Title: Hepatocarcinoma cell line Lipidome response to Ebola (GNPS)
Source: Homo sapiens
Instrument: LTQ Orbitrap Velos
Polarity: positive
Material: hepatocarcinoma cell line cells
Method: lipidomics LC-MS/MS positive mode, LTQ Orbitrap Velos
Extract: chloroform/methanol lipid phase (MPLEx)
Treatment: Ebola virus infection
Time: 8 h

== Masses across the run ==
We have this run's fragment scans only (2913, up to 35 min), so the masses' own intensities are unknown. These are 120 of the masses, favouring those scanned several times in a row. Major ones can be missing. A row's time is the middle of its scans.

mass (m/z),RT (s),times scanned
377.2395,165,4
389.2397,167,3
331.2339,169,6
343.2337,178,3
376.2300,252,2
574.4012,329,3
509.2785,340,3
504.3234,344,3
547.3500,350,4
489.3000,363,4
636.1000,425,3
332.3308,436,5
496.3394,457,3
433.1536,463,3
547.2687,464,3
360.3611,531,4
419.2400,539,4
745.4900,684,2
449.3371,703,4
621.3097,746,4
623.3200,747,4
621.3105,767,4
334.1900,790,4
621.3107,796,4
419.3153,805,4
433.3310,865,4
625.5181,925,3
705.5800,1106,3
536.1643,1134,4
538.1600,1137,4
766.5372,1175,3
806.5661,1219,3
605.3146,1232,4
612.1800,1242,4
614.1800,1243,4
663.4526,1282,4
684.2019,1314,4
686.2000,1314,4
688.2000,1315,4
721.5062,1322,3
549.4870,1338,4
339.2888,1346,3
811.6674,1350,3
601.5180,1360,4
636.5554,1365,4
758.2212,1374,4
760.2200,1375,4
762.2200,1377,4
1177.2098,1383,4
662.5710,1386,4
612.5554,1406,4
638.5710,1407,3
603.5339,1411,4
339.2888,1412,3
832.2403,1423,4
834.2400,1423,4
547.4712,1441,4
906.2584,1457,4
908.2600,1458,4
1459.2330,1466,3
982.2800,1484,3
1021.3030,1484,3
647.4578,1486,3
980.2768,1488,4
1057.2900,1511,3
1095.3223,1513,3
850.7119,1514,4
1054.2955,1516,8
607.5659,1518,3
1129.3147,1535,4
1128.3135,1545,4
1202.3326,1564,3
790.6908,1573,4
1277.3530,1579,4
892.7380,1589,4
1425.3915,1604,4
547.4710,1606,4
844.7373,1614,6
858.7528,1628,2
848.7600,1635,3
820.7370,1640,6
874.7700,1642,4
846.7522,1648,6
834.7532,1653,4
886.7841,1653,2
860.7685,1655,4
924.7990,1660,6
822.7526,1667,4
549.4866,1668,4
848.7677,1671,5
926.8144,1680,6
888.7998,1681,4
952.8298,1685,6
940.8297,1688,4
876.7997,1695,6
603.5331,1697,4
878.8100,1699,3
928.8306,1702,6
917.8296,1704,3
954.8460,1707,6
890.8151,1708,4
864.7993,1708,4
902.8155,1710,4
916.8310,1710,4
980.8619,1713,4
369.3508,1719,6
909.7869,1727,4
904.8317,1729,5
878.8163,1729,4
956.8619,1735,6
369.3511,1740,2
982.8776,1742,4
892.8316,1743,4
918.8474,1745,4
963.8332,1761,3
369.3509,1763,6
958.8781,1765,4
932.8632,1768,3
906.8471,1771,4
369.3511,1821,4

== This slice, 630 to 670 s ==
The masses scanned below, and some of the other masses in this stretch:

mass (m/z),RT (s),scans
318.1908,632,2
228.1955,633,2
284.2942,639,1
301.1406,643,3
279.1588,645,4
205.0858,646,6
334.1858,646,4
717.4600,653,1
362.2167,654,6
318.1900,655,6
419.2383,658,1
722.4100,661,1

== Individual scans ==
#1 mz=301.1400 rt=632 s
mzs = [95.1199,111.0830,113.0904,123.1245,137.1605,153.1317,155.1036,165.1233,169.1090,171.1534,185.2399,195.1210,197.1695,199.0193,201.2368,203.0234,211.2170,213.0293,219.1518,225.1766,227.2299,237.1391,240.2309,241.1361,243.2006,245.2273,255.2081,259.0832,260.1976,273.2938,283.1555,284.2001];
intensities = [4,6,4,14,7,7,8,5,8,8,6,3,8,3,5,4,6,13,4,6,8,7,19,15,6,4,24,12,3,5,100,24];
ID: Ion formula probably C16H22NaO4+. A better scan would help confirm this. Some main peaks are unassigned, so the spectrum may be mixed.

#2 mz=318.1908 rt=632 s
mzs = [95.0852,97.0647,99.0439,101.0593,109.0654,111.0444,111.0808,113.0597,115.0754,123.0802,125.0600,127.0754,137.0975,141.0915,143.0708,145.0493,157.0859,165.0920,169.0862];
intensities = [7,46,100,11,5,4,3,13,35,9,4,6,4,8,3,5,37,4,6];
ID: Ion C15H28NO6+, likely [M+NH4]+ of C15H24O6; structure open. Confidence 0.87.
Peak assignments: 95.0852: C7H11+; 97.0647: C6H9O+; 99.0439: C5H7O2+; 101.0593: C5H9O2+; 109.0654: C7H9O+; 111.0444: C6H7O2+; 113.0597: C6H9O2+; 115.0754: C6H11O2+; 123.0802: C8H11O+; 125.0600: C7H9O2+; 127.0754: C7H11O2+; 141.0915: C8H13O2+; 145.0493: C6H9O4+; 157.0859: C8H13O3+; 169.0862: C9H13O3+
Candidates for C15H24O6 [M+NH4]+, with the chance of each: CC=COC1C(C2COC(C)(C)O2)OC2OC(C)(C)OC21: 0.11; other: 0.89

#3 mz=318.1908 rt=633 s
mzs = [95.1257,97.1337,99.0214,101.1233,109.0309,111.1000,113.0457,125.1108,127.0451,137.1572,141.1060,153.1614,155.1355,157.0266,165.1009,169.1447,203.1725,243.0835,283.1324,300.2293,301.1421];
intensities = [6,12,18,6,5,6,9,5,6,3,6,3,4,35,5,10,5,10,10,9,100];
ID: Ion formula C15H28NO6+; adduct and structure open. A better scan would help confirm this. Some main peaks are unassigned, so the spectrum may be mixed.

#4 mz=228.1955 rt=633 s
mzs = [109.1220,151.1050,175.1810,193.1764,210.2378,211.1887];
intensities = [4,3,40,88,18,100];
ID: Ion formula C13H26NO2+; adduct and structure open. A better scan would help confirm this. Some main peaks are unassigned, so the spectrum may be mixed.

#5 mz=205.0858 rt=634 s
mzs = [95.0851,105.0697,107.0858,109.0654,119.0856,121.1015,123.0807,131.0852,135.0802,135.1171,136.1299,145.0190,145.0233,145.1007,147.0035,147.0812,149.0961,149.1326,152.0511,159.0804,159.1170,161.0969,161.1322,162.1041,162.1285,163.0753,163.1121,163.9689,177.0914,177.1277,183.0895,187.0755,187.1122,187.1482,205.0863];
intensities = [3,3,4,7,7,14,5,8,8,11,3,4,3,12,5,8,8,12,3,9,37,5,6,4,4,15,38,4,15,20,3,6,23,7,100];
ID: Ion formula probably C12H13O3+. A better scan would help confirm this.

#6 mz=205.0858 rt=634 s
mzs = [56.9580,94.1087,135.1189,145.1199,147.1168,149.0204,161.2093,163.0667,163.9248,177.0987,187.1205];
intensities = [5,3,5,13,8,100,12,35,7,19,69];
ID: Ion formula probably C12H13O3+. A better scan would help confirm this. Some main peaks are unassigned, so the spectrum may be mixed.

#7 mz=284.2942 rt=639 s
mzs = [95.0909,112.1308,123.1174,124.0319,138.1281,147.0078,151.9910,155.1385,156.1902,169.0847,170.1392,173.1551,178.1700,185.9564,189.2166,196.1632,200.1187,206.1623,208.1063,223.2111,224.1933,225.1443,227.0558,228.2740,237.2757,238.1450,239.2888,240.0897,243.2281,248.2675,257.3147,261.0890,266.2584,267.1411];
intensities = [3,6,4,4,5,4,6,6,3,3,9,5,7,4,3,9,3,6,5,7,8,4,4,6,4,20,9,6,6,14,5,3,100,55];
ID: Ion formula probably C18H38NO+.

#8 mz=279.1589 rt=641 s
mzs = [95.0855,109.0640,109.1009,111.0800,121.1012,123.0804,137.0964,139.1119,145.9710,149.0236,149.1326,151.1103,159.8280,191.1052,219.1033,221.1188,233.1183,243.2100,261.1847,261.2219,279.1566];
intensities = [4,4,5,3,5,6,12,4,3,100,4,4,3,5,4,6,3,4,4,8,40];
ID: Ion C16H23O4+, likely [M+H]+ of C16H22O4; structure open. Confidence 0.87. Class: Benzene and substituted derivatives.
Peak assignments: 109.1009: C8H13+; 121.1012: C9H13+; 123.0804: C8H11O+; 137.0964: C9H13O+; 139.1119: C9H15O+; 149.0236: C8H5O3+; 149.1326: C11H17+; 279.1566: C16H23O4+ (precursor)
Candidates for C16H22O4 [M+H]+, with the chance of each: Dibutyl phthalate, CCCCOC(=O)c1ccccc1C(=O)OCCCC: 0.09; Diisobutyl phthalate, CC(C)COC(=O)c1ccccc1C(=O)OCC(C)C: 0.04; Octyl hydrogen phthalate, CCCCCCCCOC(=O)c1ccccc1C(=O)O: 0.03; other: 0.84

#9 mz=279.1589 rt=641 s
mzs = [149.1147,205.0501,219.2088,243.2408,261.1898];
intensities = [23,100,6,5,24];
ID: Ion formula C16H23O4+; adduct and structure open. A better scan would help confirm this. Some main peaks are unassigned, so the spectrum may be mixed.

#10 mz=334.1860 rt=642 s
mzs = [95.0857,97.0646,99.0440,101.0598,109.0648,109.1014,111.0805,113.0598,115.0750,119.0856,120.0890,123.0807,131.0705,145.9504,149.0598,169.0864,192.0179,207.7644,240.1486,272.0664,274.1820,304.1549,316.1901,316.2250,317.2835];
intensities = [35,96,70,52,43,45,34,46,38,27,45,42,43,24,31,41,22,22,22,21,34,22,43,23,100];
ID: Ion formula probably C15H28NO7+. This spectrum alone may not be enough to confirm it. Confidence 0.77.
Peak assignments: 95.0857: C7H11+; 97.0646: C6H9O+; 99.0440: C5H7O2+; 101.0598: C5H9O2+; 109.0648: C7H9O+; 109.1014: C8H13+; 111.0805: C7H11O+; 113.0598: C6H9O2+; 115.0750: C6H11O2+; 119.0856: C9H11+; 123.0807: C8H11O+; 131.0705: C6H11O3+; 149.0598: C9H9O2+; 169.0864: C9H13O3+

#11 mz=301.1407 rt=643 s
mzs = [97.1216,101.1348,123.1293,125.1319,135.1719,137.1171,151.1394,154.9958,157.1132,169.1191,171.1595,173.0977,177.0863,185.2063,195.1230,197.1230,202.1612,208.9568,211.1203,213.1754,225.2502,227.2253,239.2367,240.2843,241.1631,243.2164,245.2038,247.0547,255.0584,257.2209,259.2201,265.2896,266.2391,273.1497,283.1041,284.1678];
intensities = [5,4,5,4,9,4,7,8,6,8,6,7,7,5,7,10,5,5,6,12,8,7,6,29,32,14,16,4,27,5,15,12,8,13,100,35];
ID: Ion formula probably C16H22NaO4+. A better scan would help confirm this. Some main peaks are unassigned, so the spectrum may be mixed.

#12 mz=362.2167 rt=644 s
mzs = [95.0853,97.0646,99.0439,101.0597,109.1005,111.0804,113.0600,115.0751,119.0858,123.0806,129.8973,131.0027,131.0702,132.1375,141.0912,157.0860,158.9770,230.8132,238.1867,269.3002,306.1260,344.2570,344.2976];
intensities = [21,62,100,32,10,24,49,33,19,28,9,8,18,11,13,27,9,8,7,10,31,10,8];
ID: Ion formula probably C17H32NO7+. Confidence 0.59.
Peak assignments: 95.0853: C7H11+; 97.0646: C6H9O+; 99.0439: C5H7O2+; 101.0597: C5H9O2+; 109.1005: C8H13+; 111.0804: C7H11O+; 113.0600: C6H9O2+; 115.0751: C6H11O2+; 119.0858: C9H11+; 123.0806: C8H11O+; 131.0702: C6H11O3+; 141.0912: C8H13O2+; 157.0860: C8H13O3+

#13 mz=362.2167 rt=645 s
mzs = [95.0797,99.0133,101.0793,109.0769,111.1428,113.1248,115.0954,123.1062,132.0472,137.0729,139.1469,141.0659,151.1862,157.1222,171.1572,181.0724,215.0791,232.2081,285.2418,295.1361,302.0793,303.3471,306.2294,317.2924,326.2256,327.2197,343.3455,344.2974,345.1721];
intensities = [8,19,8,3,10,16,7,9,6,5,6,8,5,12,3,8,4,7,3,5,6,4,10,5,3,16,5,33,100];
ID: Ion formula C17H32NO7+; adduct and structure open. A better scan would help confirm this. Some main peaks are unassigned, so the spectrum may be mixed.

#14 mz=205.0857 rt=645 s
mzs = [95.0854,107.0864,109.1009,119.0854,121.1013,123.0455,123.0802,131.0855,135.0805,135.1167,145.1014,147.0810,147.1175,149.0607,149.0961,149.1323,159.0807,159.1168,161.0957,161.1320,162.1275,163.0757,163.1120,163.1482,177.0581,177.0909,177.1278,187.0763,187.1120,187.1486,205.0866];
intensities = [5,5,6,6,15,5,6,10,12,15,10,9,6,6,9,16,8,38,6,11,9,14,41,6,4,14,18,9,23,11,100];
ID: Ion formula probably C12H13O3+. A better scan would help confirm this.

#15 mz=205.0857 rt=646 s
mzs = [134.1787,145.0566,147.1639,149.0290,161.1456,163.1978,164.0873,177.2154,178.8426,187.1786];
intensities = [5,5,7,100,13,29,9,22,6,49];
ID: Ion formula probably C12H13O3+. A better scan would help confirm this. Some main peaks are unassigned, so the spectrum may be mixed.

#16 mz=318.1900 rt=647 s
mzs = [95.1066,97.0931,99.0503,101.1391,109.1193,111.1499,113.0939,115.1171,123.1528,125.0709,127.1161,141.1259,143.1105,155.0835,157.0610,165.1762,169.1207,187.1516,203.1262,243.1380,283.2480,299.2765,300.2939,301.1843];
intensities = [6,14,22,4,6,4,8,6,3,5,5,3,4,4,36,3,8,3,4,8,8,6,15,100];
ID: Ion formula C15H28NO6+; adduct and structure open. A better scan would help confirm this. Some main peaks are unassigned, so the spectrum may be mixed.

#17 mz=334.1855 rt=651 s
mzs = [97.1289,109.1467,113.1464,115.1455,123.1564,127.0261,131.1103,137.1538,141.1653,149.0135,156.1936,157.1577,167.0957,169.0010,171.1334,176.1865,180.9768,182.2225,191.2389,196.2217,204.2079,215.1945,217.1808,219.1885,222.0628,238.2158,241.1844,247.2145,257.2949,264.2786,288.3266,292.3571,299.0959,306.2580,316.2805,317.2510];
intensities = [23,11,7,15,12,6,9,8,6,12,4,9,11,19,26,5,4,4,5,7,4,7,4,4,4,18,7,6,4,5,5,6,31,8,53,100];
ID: Ion formula C15H28NO7+; adduct and structure open. A better scan would help confirm this. Some main peaks are unassigned, so the spectrum may be mixed.

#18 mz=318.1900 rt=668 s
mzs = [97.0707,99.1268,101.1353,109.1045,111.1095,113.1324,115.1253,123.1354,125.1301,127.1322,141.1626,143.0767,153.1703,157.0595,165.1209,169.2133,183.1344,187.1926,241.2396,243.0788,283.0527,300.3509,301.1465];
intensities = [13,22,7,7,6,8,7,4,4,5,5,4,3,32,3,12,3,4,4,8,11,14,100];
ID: Ion formula C15H28NO6+; adduct and structure open. A better scan would help confirm this. Some main peaks are unassigned, so the spectrum may be mixed.

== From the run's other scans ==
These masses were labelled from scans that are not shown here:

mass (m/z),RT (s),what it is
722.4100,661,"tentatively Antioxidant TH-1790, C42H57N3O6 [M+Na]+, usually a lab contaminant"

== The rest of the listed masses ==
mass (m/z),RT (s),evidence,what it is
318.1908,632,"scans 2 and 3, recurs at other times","probably C15H24O6 [M+NH4]+ (perhaps background, or a peak's tail)"
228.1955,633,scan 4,probably C13H26NO2+ (the spectrum may be mixed)
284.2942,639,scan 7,tentatively C18H38NO+
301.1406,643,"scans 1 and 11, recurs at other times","tentatively C16H22NaO4+ (the spectrum may be mixed) (perhaps background, or a peak's tail)"
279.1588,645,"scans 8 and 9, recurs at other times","probably C16H22O4 [M+H]+ (perhaps background, or a peak's tail)"
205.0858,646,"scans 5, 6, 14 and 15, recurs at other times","tentatively C12H13O3+ (perhaps background, or a peak's tail)"
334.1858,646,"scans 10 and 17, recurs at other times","tentatively C15H28NO7+ (perhaps background, or a peak's tail)"
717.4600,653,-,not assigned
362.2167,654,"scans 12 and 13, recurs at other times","tentatively C17H32NO7+ (perhaps background, or a peak's tail)"
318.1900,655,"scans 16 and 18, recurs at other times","probably C15H28NO6+ (the spectrum may be mixed) (perhaps background, or a peak's tail)"
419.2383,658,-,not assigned